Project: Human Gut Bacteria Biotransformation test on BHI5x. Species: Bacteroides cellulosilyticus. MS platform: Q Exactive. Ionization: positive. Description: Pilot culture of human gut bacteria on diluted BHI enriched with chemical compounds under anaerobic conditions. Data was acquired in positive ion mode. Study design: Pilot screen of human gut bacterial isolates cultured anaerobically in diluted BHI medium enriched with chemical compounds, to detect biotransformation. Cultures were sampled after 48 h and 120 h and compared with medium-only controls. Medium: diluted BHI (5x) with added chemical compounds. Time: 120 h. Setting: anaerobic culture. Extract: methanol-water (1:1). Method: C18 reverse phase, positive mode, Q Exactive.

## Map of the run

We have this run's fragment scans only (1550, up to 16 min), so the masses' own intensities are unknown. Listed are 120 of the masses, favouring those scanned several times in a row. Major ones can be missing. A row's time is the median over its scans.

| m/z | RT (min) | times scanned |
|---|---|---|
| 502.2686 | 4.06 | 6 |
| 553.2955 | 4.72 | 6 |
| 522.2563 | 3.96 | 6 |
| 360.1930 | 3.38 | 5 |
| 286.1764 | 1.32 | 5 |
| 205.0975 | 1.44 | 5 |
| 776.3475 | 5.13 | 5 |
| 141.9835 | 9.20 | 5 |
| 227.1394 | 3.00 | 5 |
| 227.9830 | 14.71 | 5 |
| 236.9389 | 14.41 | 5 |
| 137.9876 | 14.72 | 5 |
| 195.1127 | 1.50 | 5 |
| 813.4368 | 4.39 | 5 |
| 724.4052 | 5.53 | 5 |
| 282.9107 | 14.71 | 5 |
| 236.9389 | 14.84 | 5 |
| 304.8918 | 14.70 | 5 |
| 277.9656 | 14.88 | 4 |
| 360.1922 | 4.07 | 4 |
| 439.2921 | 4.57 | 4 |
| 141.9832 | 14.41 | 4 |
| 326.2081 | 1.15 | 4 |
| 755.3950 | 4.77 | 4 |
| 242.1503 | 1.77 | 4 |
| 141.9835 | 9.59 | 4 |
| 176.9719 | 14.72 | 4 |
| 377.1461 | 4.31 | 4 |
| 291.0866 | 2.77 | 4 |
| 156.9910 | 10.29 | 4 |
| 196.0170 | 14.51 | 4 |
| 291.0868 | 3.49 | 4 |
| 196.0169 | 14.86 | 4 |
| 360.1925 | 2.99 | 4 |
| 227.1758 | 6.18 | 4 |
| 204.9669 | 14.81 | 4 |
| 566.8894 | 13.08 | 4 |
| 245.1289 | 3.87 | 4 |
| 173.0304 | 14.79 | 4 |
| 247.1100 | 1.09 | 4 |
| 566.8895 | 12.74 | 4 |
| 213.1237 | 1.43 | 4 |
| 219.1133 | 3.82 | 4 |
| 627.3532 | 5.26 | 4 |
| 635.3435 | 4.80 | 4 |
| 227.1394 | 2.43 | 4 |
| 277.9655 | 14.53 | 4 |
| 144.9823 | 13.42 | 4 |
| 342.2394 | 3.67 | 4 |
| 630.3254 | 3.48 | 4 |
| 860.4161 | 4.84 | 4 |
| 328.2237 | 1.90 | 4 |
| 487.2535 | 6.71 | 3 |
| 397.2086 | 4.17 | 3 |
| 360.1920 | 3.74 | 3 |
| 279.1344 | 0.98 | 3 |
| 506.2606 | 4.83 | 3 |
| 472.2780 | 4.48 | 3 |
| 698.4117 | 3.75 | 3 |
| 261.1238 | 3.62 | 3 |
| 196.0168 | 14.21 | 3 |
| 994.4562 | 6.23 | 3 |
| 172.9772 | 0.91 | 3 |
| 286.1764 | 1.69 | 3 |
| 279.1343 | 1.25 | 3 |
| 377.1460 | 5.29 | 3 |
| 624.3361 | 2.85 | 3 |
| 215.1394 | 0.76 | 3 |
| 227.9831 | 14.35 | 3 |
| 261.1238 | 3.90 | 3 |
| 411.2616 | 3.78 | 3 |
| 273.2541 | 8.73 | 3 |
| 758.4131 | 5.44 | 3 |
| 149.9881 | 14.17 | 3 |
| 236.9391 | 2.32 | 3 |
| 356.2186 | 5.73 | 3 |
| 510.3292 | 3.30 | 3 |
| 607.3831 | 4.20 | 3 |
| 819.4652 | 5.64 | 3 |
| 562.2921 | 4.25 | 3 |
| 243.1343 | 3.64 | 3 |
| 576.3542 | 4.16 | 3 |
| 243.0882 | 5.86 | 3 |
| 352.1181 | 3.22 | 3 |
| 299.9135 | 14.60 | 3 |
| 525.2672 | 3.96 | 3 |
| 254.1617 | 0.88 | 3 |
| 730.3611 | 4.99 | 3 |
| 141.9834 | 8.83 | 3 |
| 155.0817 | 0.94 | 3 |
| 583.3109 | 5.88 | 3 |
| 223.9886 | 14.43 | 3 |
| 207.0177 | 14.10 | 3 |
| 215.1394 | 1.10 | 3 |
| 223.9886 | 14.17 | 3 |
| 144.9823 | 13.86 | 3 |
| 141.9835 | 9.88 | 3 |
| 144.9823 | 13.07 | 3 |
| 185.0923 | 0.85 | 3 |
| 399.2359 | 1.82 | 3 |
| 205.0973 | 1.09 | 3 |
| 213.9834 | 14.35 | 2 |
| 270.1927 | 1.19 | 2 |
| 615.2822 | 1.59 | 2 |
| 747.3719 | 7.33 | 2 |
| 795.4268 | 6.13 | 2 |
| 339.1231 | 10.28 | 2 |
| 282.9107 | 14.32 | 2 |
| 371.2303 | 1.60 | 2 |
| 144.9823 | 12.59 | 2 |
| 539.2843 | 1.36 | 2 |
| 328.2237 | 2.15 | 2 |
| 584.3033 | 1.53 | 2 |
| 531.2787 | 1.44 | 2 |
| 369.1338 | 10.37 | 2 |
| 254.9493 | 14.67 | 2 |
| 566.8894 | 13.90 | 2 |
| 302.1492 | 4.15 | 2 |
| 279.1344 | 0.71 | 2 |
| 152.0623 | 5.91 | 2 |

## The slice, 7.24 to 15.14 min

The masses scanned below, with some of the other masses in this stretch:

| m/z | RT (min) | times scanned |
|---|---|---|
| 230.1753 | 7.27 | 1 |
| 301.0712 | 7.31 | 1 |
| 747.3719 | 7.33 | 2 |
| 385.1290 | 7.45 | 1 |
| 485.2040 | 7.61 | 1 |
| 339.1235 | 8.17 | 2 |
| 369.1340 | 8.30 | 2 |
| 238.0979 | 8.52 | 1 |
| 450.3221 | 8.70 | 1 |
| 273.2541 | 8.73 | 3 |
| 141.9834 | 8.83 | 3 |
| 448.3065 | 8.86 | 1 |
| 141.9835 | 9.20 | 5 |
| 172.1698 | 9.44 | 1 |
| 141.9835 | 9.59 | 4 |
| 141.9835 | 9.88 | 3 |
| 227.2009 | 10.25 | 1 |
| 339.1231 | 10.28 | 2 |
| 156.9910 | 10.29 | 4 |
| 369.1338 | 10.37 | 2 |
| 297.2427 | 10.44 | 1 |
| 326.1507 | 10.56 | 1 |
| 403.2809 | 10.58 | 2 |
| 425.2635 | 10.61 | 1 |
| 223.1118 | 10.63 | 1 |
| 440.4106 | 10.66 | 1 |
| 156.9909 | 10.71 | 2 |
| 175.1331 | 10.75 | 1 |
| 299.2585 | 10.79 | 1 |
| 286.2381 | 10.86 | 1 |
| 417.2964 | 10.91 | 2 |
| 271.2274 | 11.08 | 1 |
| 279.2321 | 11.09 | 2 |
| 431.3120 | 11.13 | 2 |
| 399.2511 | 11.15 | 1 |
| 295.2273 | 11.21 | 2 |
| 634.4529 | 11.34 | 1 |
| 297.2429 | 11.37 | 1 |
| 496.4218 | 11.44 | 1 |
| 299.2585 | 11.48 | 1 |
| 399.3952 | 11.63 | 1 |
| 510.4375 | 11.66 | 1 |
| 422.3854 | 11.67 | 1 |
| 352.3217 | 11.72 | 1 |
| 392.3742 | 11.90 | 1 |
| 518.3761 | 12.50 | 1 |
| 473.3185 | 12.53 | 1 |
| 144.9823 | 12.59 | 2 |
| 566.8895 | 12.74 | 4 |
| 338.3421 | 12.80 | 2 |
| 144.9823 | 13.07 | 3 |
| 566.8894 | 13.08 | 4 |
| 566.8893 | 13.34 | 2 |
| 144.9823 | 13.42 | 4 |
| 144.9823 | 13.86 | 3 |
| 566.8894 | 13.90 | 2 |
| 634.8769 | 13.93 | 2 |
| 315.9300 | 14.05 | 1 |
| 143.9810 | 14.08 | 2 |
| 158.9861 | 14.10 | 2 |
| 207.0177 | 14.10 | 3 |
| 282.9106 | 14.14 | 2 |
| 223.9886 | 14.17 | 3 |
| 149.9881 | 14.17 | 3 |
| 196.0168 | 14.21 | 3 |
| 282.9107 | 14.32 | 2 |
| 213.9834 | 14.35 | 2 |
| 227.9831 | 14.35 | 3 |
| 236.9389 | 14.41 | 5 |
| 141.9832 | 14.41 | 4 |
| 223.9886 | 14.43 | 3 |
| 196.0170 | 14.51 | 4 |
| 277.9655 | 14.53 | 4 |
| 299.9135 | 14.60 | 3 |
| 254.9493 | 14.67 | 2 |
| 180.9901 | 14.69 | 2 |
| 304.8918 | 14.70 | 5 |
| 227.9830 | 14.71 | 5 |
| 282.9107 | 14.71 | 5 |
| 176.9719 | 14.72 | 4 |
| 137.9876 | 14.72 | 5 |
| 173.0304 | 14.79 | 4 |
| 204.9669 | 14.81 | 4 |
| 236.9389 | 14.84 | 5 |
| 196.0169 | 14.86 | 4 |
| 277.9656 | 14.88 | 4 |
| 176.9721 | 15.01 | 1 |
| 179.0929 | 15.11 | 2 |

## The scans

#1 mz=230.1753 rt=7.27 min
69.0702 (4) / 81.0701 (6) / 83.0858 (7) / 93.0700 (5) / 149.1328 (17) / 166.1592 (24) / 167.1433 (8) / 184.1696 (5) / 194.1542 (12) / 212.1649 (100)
Ion C12H24NO3+, likely [M+H]+ of C12H23NO3; structure open. Confidence 0.98.
Peak assignments: 212.1649 C12H22NO2+; 194.1542 C12H20NO+; 184.1696 C11H22NO+; 167.1433 C11H19O+; 166.1592 C11H20N+; 149.1328 C11H17+; 93.0700 C7H9+; 83.0858 C6H11+; 81.0701 C6H9+; 69.0702 C5H9+
Candidates for C12H23NO3 [M+H]+, with the chance of each: 21% 12-amino-12-oxododecanoic acid, NC(=O)CCCCCCCCCCC(=O)O (in silico); 79% other

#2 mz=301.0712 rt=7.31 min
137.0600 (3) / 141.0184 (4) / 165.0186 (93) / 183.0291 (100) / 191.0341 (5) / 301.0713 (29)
Composition C16H13O6+; not identified further. Confidence 1.00.
Peak assignments: 301.0713 C16H13O6+ precursor; 191.0341 C10H7O4+; 183.0291 C8H7O5+; 165.0186 C8H5O4+; 141.0184 C6H5O4+

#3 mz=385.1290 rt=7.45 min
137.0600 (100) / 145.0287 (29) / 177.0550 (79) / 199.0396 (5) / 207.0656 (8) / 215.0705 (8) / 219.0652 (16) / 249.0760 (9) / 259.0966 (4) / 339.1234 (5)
Composition C21H21O7+; not identified further. Confidence 1.00.
Peak assignments: 339.1234 C20H19O5+; 259.0966 C15H15O4+; 249.0760 C13H13O5+; 219.0652 C12H11O4+; 215.0705 C13H11O3+; 207.0656 C11H11O4+; 199.0396 C12H7O3+; 177.0550 C10H9O3+; 145.0287 C9H5O2+; 137.0600 C8H9O2+

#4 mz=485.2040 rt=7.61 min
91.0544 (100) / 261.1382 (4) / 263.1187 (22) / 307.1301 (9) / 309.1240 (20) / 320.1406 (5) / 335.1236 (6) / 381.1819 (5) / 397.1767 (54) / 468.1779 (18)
Composition C24H29N4O7+; not identified further. Confidence 0.95.
Peak assignments: 468.1779 C24H26N3O7+; 397.1767 C22H25N2O5+; 381.1819 C22H25N2O4+; 335.1236 C16H19N2O6+; 320.1406 C19H18N3O2+; 309.1240 C18H17N2O3+; 307.1301 C15H19N2O5+; 263.1187 C17H15N2O+; 261.1382 C18H17N2+; 91.0544 C7H7+

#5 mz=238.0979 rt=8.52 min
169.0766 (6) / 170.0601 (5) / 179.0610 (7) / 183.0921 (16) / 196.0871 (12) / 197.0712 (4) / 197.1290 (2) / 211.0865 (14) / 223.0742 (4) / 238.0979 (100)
Composition C14H12N3O+; not identified further. Confidence 0.98.
Peak assignments: 238.0979 C14H12N3O+ precursor; 223.0742 C13H9N3O+•; 211.0865 C13H11N2O+; 197.0712 C12H9N2O+; 196.0871 C12H10N3+; 183.0921 C12H11N2+; 179.0610 C12H7N2+; 170.0601 C11H8NO+; 169.0766 C11H9N2+

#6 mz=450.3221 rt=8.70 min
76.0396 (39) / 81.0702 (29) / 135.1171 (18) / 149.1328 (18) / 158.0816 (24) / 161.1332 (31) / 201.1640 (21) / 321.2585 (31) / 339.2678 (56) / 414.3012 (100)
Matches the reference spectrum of Glycoursodeoxycholic acid. Formula C26H43NO5, ion [M+H]+, structure CC(CCC(=O)NCC(=O)O)C1CCC2C3C(O)CC4CC(O)CCC4(C)C3CCC12C.
Peak assignments: 414.3012 C26H40NO3+; 339.2678 C24H35O+; 321.2585 C24H33+; 201.1640 C15H21+; 161.1332 C12H17+; 158.0816 C7H12NO3+ from *C(C)CCC(=O)NCC(=O)O; 149.1328 C11H17+; 135.1171 C10H15+; 81.0702 C6H9+; 76.0396 C2H6NO2+

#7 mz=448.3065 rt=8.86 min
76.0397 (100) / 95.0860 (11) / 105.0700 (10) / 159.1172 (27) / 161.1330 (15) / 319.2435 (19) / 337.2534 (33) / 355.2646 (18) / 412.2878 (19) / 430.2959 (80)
Composition C26H42NO5+; not identified further. Confidence 1.00. Likely class: Steroids and steroid derivatives.
Peak assignments: 430.2959 C26H40NO4+; 355.2646 C24H35O2+; 337.2534 C24H33O+; 161.1330 C12H17+; 159.1172 C12H15+; 105.0700 C8H9+; 95.0860 C7H11+; 76.0397 C2H6NO2+

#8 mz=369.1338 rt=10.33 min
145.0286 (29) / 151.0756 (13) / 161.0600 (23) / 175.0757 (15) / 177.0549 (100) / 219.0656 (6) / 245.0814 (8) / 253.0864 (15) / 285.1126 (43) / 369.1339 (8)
Putatively curcumin (C21H20O6, [M+H]+): COc1cc(C=CC(=O)CC(=O)C=Cc2ccc(O)c(OC)c2)ccc1O The isomer COc1cc(C=CC(=O)C=C(O)C=Cc2ccc(O)c(OC)c2)ccc1O fits about as well.
Peak assignments: 369.1339 C21H21O6+ precursor; 285.1126 C17H17O4+; 253.0864 C16H13O3+; 245.0814 C14H13O4+; 219.0656 C12H11O4+; 177.0549 C10H9O3+; 175.0757 C11H11O2+; 161.0600 C10H9O2+; 151.0756 C9H11O2+; 145.0286 C9H5O2+

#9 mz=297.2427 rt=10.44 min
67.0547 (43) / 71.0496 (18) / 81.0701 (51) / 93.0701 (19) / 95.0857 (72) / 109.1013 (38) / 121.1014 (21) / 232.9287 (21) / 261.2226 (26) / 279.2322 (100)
Composition C18H33O3+; not identified further. Confidence 1.00.
Peak assignments: 279.2322 C18H31O2+; 261.2226 C18H29O+; 121.1014 C9H13+; 109.1013 C8H13+; 95.0857 C7H11+; 93.0701 C7H9+; 81.0701 C6H9+; 71.0496 C4H7O+; 67.0547 C5H7+

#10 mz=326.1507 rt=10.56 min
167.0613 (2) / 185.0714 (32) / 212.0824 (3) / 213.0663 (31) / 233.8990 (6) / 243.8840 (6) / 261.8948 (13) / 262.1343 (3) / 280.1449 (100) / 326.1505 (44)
Ion C18H20N3O3+, likely [M+H]+ of C18H19N3O3; structure open. Confidence 0.99.
Peak assignments: 326.1505 C18H20N3O3+ precursor; 280.1449 C17H18N3O+; 213.0663 C12H9N2O2+; 185.0714 C11H9N2O+
Candidates for C18H19N3O3 [M+H]+, with the chance of each: 5% CCC(C)C(NC(=O)c1cc2c(cn1)[nH]c1ccccc12)C(=O)O; 4% CC(C)CC(NC(=O)c1nccc2c1[nH]c1ccccc12)C(=O)O (in silico); 3% CC(C)CC(NC(=O)c1cc2c(cn1)[nH]c1ccccc12)C(=O)O; 88% other

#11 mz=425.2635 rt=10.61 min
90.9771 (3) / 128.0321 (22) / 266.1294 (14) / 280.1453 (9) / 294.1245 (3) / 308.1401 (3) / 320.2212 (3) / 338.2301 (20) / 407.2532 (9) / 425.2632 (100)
Ion C20H38N2NaO6+, likely [M+Na]+ of C20H38N2O6; structure open. Confidence 0.93. Likely class: Carboxylic acids and derivatives. This ion alone may not settle the call.
Peak assignments: 425.2632 C20H38N2NaO6+ precursor; 407.2532 C20H36N2NaO5+; 338.2301 C17H33NNaO4+; 128.0321 C3H7NNaO3+

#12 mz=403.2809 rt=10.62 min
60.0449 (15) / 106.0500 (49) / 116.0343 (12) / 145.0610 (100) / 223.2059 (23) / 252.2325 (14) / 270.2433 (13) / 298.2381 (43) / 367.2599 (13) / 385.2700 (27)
Appears at about the same time as scan 11, and together they fit one molecule, C20H38N2O6, as [M+Na]+ there and [M+H]+ here. So this ion is probably C20H39N2O6+.
Peak assignments: 385.2700 C20H37N2O5+; 367.2599 C20H35N2O4+; 298.2381 C17H32NO3+; 270.2433 C16H32NO2+; 252.2325 C16H30NO+; 223.2059 C15H27O+; 145.0610 C5H9N2O3+; 116.0343 C4H6NO3+; 106.0500 C3H8NO3+; 60.0449 C2H6NO+
Candidates for C20H38N2O6 [M+H]+, with the chance of each: 12% CC(C)CCCCCCCCCC(O)CC(=O)NCC(=O)NC(CO)C(=O)O (in silico); 6% CCCCCCCCCCCCC(O)CC(=O)NCC(=O)NC(CO)C(=O)O (in silico); 82% other

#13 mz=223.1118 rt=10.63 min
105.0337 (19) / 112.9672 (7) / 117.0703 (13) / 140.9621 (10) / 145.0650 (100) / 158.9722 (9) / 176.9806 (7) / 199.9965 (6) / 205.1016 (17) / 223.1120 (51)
Ion C16H15O+, likely [M+H]+ of C16H14O; structure open. Confidence 0.96.
Peak assignments: 223.1120 C16H15O+ precursor; 205.1016 C16H13+; 145.0650 C10H9O+; 117.0703 C9H9+; 105.0337 C7H5O+
Candidates for C16H14O [M+H]+, with the chance of each: 9% 4-phenyl-3,4-dihydro-2H-naphthalen-1-one, O=C1CCC(c2ccccc2)c2ccccc21; 7% Dypnone, CC(=CC(=O)c1ccccc1)c1ccccc1; 84% other

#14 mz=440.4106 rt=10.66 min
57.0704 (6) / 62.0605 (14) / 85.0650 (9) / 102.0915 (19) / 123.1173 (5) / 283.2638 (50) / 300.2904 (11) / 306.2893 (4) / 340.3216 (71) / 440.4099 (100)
Ion C27H54NO3+, likely [M+H]+ of C27H53NO3; structure open. Confidence 0.98.
Peak assignments: 440.4099 C27H54NO3+ precursor; 340.3216 C21H42NO2+; 300.2904 C18H38NO2+; 283.2638 C18H35O2+; 123.1173 C9H15+; 102.0915 C5H12NO+; 85.0650 C5H9O+; 62.0605 C2H8NO+; 57.0704 C4H9+
Candidates for C27H53NO3 [M+H]+, with the chance of each: 20% CCCCCCCCCCCCCCCC(=O)OCCN1C(C)(C)CC(O)CC1(C)C (in silico); 80% other

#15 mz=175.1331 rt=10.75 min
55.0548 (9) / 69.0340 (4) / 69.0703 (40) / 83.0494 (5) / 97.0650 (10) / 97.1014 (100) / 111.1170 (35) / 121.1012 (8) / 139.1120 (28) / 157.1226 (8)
Ion C9H19O3+, likely [M+H]+ of C9H18O3; structure open. Confidence 0.99.
Peak assignments: 157.1226 C9H17O2+; 139.1120 C9H15O+; 121.1012 C9H13+; 111.1170 C8H15+; 97.1014 C7H13+; 97.0650 C6H9O+; 83.0494 C5H7O+; 69.0703 C5H9+; 55.0548 C4H7+
Candidates for C9H18O3 [M+H]+, with the chance of each: 6% Nonanoic acid, 3-hydroxy-, (S)-, CCCCCCC(O)CC(=O)O; 5% 3-hydroxy-4-methyloctanoic acid, CCCCC(C)C(O)CC(=O)O; 89% other

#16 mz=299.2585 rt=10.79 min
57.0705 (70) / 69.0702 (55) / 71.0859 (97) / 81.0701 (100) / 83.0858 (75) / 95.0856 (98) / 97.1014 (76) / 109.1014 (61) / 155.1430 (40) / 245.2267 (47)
Ion C18H35O3+, likely [M+H]+ of C18H34O3; structure open. Confidence 0.84.
Peak assignments: 245.2267 C18H29+; 155.1430 C10H19O+; 109.1014 C8H13+; 97.1014 C7H13+; 95.0856 C7H11+; 83.0858 C6H11+; 81.0701 C6H9+; 71.0859 C5H11+; 69.0702 C5H9+; 57.0705 C4H9+
Candidates for C18H34O3 [M+H]+, with the chance of each: 46% 9-Oxooctadecanoic acid, CCCCCCCCCC(=O)CCCCCCCC(=O)O; 5% 10-Oxooctadecanoic acid, CCCCCCCCC(=O)CCCCCCCCC(=O)O; 4% FA 18:1+1O, CCCCCCCCC1OC1CCCCCCCC(=O)O; 45% other

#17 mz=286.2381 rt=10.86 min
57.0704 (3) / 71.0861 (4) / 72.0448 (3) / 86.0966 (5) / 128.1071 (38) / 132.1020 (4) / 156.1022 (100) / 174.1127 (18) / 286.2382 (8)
Ion C16H32NO3+, likely [M+H]+ of C16H31NO3; structure open. Confidence 0.70.
Peak assignments: 286.2382 C16H32NO3+ precursor; 174.1127 C8H16NO3+; 156.1022 C8H14NO2+; 132.1020 C6H14NO2+; 128.1071 C7H14NO+; 86.0966 C5H12N+

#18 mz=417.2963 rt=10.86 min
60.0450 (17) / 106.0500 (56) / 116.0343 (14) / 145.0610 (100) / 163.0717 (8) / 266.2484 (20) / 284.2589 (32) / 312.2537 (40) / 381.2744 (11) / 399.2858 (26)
Ion C21H41N2O6+, likely [M+H]+ of C21H40N2O6; structure open. Confidence 0.99.
Peak assignments: 399.2858 C21H39N2O5+; 381.2744 C21H37N2O4+; 312.2537 C18H34NO3+; 284.2589 C17H34NO2+; 266.2484 C17H32NO+; 163.0717 C5H11N2O4+; 145.0610 C5H9N2O3+; 116.0343 C4H6NO3+; 106.0500 C3H8NO3+; 60.0450 C2H6NO+
Candidates for C21H40N2O6 [M+H]+, with the chance of each: 15% CCCCCCCCCCCCCC(O)CC(=O)NCC(=O)NC(CO)C(=O)O (in silico); 6% CC(C)CCCCCCCCCCC(O)CC(=O)NCC(=O)NC(CO)C(=O)O (in silico); 79% other

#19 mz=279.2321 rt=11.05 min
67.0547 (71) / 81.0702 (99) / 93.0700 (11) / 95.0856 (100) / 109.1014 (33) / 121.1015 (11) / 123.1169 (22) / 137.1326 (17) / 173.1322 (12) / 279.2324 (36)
Composition C18H31O2+; not identified further. Confidence 1.00. Likely class: Fatty Acyls.
Peak assignments: 279.2324 C18H31O2+ precursor; 137.1326 C10H17+; 123.1169 C9H15+; 121.1015 C9H13+; 109.1014 C8H13+; 95.0856 C7H11+; 93.0700 C7H9+; 81.0702 C6H9+; 67.0547 C5H7+

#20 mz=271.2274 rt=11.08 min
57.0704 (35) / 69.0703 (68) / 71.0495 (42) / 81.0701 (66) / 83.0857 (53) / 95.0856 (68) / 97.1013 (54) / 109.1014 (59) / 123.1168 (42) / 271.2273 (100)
Level 3: related to FA 16:1, with +O (+15.9949 Da). That gives C16H30O3 ([M+H]+). Suggests an extra oxygen (hydroxylated or oxidized form). The formula is firmer than the structure.
Peak assignments: 271.2273 C16H31O3+ precursor; 123.1168 C9H15+; 109.1014 C8H13+; 97.1013 C7H13+; 95.0856 C7H11+; 83.0857 C6H11+; 81.0701 C6H9+; 71.0495 C4H7O+; 69.0703 C5H9+; 57.0704 C4H9+

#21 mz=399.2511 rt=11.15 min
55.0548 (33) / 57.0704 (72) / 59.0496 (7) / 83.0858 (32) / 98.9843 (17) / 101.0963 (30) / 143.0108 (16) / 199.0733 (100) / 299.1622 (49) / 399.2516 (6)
[M+H]+ of C18H39O7P: Tri(butoxyethyl)phosphate, CCCCOCCOP(=O)(OCCOCCCC)OCCOCCCC. Confidence 0.97.
Peak assignments: 399.2516 C18H40O7P+ precursor; 299.1622 C12H28O6P+ from *OP(=O)(OCCOCCCC)OCCOCCCC; 199.0733 C6H16O5P+; 143.0108 C2H8O5P+; 101.0963 C6H13O+ from *CCOCCCC; 98.9843 H4O4P+; 83.0858 C6H11+; 59.0496 C3H7O+; 57.0704 C4H9+ from *CCCC; 55.0548 C4H7+
Candidates for C18H39O7P [M+H]+, with the chance of each: 97% Tri(butoxyethyl)phosphate, CCCCOCCOP(=O)(OCCOCCCC)OCCOCCCC; 3% other

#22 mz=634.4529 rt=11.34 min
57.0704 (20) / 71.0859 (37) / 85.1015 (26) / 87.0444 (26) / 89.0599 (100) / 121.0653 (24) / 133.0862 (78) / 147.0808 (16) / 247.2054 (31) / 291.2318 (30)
Nonoxynol-9, C33H60O10, [M+NH4]+, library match (level 2). SMILES CCCCCCCCCc1ccc(OCCOCCOCCOCCOCCOCCOCCOCCOCCO)cc1.
Peak assignments: 291.2318 C19H31O2+ from *CCOCCOc1ccc(CCCCCCCCC)cc1; 247.2054 C17H27O+ from *CCOc1ccc(CCCCCCCCC)cc1; 147.0808 C10H11O+; 133.0862 C6H13O3+ from *CCOCCOCCO; 121.0653 C8H9O+; 89.0599 C4H9O2+ from *CCOCCO; 87.0444 C4H7O2+; 85.1015 C6H13+ from *CCCCCC; 71.0859 C5H11+ from *CCCCC; 57.0704 C4H9+ from *CCCC

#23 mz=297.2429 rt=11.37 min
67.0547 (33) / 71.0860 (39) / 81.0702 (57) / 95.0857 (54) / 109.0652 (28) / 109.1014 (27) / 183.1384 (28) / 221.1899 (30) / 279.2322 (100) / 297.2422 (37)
Composition C18H33O3+; not identified further. Confidence 0.99.
Peak assignments: 297.2422 C18H33O3+ precursor; 279.2322 C18H31O2+; 221.1899 C15H25O+; 183.1384 C11H19O2+; 109.1014 C8H13+; 109.0652 C7H9O+; 95.0857 C7H11+; 81.0702 C6H9+; 71.0860 C5H11+; 67.0547 C5H7+

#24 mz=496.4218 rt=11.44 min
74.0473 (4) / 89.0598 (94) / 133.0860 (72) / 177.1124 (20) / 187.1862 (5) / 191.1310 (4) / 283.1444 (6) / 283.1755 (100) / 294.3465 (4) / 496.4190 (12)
Ion C26H58NO7+, likely [M+NH4]+ of C26H54O7; structure open. Confidence 0.91.
Peak assignments: 496.4190 C26H58NO7+ precursor; 283.1755 C12H27O7+

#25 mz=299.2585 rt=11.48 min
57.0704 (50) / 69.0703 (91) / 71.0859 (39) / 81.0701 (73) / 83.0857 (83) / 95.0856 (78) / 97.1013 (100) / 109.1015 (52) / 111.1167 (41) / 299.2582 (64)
Composition C18H35O3+; not identified further. Confidence 1.00.
Peak assignments: 299.2582 C18H35O3+ precursor; 111.1167 C8H15+; 109.1015 C8H13+; 97.1013 C7H13+; 95.0856 C7H11+; 83.0857 C6H11+; 81.0701 C6H9+; 71.0859 C5H11+; 69.0703 C5H9+; 57.0704 C4H9+

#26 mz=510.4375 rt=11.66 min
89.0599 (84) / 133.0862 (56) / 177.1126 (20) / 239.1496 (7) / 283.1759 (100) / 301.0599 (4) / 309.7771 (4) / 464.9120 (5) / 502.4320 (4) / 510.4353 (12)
Ion C27H60NO7+, likely [M+NH4]+ of C27H56O7; structure open. Confidence 0.96.
Peak assignments: 510.4353 C27H60NO7+ precursor; 283.1759 C12H27O7+; 239.1496 C10H23O6+
Candidates for C27H56O7 [M+NH4]+, with the chance of each: 36% CCCCCCCCCCCCCCCOCCOCCOCCOCCOCCOCCO; 7% CCCCCCCCCCCCCC(C)OCCOCCOCCOCCOCCOCCO (in silico); 57% other

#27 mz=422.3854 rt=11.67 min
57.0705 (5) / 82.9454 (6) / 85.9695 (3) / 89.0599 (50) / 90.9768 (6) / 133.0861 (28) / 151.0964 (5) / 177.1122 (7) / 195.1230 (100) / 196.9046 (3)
Ion C23H52NO5+, likely [M+NH4]+ of C23H48O5; structure open. Confidence 0.91.
Peak assignments: 195.1230 C8H19O5+; 151.0964 C6H15O4+; 57.0705 C4H9+
Candidates for C23H48O5 [M+NH4]+, with the chance of each: 48% 2-[2-[2-(2-pentadecoxyethoxy)ethoxy]ethoxy]ethanol, CCCCCCCCCCCCCCCOCCOCCOCCOCCO; 52% other

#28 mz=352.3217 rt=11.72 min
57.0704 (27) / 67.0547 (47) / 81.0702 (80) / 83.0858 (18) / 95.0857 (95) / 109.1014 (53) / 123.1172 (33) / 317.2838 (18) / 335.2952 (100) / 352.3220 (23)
Composition C22H42NO2+; not identified further. Confidence 1.00. Likely class: Fatty Acyls.
Peak assignments: 352.3220 C22H42NO2+ precursor; 335.2952 C22H39O2+; 317.2838 C22H37O+; 123.1172 C9H15+; 109.1014 C8H13+; 95.0857 C7H11+; 83.0858 C6H11+; 81.0702 C6H9+; 67.0547 C5H7+; 57.0704 C4H9+

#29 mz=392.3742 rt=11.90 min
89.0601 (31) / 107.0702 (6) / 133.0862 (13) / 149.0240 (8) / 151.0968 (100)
Ion formula probably C22H50NO4+. This spectrum alone may not be enough to confirm it. Confidence 0.60.
Peak assignments: 151.0968 C6H15O4+; 107.0702 C4H11O3+
Candidates for C22H46O4 [M+NH4]+, with the chance of each: 35% 2-[2-(2-hexadecoxyethoxy)ethoxy]ethanol, CCCCCCCCCCCCCCCCOCCOCCOCCO; 65% other

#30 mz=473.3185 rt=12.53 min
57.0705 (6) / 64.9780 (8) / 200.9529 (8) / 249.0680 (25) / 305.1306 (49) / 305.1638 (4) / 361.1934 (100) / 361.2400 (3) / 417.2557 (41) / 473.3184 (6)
Ion C29H46O3P+, likely [M+H]+ of C29H45O3P; structure open. Confidence 0.90. Likely class: Benzene and substituted derivatives.
Peak assignments: 473.3184 C29H46O3P+ precursor; 417.2557 C25H38O3P+; 361.1934 C21H30O3P+; 305.1306 C17H22O3P+; 249.0680 C13H14O3P+; 57.0705 C4H9+
Candidates for C29H45O3P [M+H]+, with the chance of each: 25% CC(C)(C)c1ccc(OP(C)(=O)Oc2ccc(C(C)(C)C)cc2C(C)(C)C)c(C(C)(C)C)c1; 14% bis(2,4-ditert-butylphenyl) methyl phosphite, COP(Oc1ccc(C(C)(C)C)cc1C(C)(C)C)Oc1ccc(C(C)(C)C)cc1C(C)(C)C; 11% Cc1cc(C(C)(C)C)c(OP(O)Oc2ccc(C(C)(C)C)cc2C(C)(C)C)c(C(C)(C)C)c1; 50% other

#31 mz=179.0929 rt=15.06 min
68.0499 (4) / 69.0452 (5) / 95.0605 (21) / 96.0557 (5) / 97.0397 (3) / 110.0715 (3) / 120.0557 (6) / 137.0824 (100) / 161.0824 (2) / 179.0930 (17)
Composition C8H11N4O+; not identified further. Confidence 1.00.
Peak assignments: 179.0930 C8H11N4O+ precursor; 137.0824 C6H9N4+; 120.0557 C6H6N3+; 96.0557 C4H6N3+; 95.0605 C5H7N2+; 69.0452 C3H5N2+

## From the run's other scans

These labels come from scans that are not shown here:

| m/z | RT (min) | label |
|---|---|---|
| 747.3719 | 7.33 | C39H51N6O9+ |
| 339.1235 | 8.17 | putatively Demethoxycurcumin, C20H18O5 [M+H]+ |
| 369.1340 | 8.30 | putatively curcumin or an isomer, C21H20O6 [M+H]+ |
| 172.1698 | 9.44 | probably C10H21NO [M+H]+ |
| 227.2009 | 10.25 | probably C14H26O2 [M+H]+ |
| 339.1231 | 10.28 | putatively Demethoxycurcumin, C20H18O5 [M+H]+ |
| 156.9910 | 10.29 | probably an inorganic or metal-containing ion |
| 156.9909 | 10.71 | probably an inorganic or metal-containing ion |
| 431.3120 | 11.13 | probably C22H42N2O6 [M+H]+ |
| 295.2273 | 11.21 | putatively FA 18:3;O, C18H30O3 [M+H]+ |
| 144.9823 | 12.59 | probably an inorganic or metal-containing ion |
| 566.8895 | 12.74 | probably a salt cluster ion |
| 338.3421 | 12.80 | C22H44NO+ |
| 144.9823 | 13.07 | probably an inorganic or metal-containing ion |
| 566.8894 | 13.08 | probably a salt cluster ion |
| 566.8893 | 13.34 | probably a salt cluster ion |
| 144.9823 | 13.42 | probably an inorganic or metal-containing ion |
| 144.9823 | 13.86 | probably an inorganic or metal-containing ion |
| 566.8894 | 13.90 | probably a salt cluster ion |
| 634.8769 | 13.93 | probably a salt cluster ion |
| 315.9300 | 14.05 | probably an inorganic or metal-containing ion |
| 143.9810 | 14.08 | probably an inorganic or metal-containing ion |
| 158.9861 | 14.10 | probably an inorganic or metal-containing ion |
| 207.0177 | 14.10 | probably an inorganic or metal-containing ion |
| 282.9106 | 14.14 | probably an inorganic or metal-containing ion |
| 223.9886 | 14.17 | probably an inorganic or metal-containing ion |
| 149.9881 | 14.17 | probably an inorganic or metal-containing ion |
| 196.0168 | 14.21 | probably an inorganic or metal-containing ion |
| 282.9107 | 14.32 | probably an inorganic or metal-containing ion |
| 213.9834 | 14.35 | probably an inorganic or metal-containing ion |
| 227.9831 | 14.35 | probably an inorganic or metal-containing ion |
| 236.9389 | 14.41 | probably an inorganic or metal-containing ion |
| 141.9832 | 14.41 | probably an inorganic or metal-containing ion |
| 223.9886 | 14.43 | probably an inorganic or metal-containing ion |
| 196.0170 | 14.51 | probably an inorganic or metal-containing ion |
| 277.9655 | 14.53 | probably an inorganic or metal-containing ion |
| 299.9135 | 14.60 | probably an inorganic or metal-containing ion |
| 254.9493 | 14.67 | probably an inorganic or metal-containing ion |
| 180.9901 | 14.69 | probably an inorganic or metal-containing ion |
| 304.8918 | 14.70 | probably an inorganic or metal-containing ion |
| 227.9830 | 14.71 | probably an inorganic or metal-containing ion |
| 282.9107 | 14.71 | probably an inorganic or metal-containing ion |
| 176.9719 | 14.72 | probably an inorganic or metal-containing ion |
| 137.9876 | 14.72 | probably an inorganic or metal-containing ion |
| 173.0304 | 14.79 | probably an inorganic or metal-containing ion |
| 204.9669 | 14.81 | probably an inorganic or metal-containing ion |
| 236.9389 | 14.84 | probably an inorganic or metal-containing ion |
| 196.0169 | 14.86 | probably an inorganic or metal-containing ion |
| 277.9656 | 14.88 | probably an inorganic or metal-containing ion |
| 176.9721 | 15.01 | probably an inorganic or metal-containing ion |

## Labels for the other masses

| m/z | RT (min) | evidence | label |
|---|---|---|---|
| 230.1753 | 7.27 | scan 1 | probably C12H23NO3 [M+H]+ |
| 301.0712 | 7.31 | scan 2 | C16H13O6+ |
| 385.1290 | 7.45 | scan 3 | C21H21O7+ |
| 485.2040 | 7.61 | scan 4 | C24H29N4O7+ |
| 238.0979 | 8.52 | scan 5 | C14H12N3O+ |
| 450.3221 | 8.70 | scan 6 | putatively Glycoursodeoxycholic acid, C26H43NO5 [M+H]+ |
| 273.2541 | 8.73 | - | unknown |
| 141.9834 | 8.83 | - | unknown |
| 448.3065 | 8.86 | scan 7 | C26H42NO5+ |
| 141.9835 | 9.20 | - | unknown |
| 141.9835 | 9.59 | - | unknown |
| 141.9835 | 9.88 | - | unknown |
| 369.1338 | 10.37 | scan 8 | putatively curcumin or an isomer, C21H20O6 [M+H]+ |
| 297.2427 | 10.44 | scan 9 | C18H33O3+ |
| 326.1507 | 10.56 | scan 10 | probably C18H19N3O3 [M+H]+ |
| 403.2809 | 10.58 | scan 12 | probably C20H38N2O6 [M+H]+ |
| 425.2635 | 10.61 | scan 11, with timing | probably [M+Na]+ of the molecule that gives 403.2809 (C20H38N2O6) |
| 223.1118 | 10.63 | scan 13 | probably C16H14O [M+H]+ |
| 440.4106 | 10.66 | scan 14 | probably C27H53NO3 [M+H]+ |
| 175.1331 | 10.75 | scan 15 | probably C9H18O3 [M+H]+ |
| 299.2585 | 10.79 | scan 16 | probably C18H34O3 [M+H]+ |
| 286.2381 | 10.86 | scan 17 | probably C16H31NO3 [M+H]+ |
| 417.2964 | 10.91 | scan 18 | probably C21H40N2O6 [M+H]+ |
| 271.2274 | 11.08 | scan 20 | probably C16H30O3 [M+H]+ |
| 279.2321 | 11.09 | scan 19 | C18H31O2+ |
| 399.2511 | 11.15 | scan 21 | Tri(butoxyethyl)phosphate, C18H39O7P [M+H]+, usually a lab contaminant |
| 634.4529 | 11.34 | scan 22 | putatively Nonoxynol-9, C33H60O10 [M+NH4]+, usually a lab contaminant |
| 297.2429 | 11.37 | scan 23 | C18H33O3+ |
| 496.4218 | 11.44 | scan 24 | probably C26H54O7 [M+NH4]+ |
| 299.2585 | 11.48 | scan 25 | C18H35O3+ |
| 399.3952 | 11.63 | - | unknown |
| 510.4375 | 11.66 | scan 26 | probably C27H56O7 [M+NH4]+, in a PEG-type series, so probably a contaminant |
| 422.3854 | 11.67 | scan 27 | probably C23H48O5 [M+NH4]+, in a PEG-type series, so probably a contaminant |
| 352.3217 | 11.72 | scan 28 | C22H42NO2+ |
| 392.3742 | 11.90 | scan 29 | tentatively C22H50NO4+ |
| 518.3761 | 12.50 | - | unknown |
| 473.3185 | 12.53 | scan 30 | probably C29H45O3P [M+H]+ |
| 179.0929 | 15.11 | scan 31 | C8H11N4O+ |

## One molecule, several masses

- At 10.58 min, 2 masses probably come from one molecule, C20H38N2O6: 403.2809 [M+H]+ and 425.2635 [M+Na]+.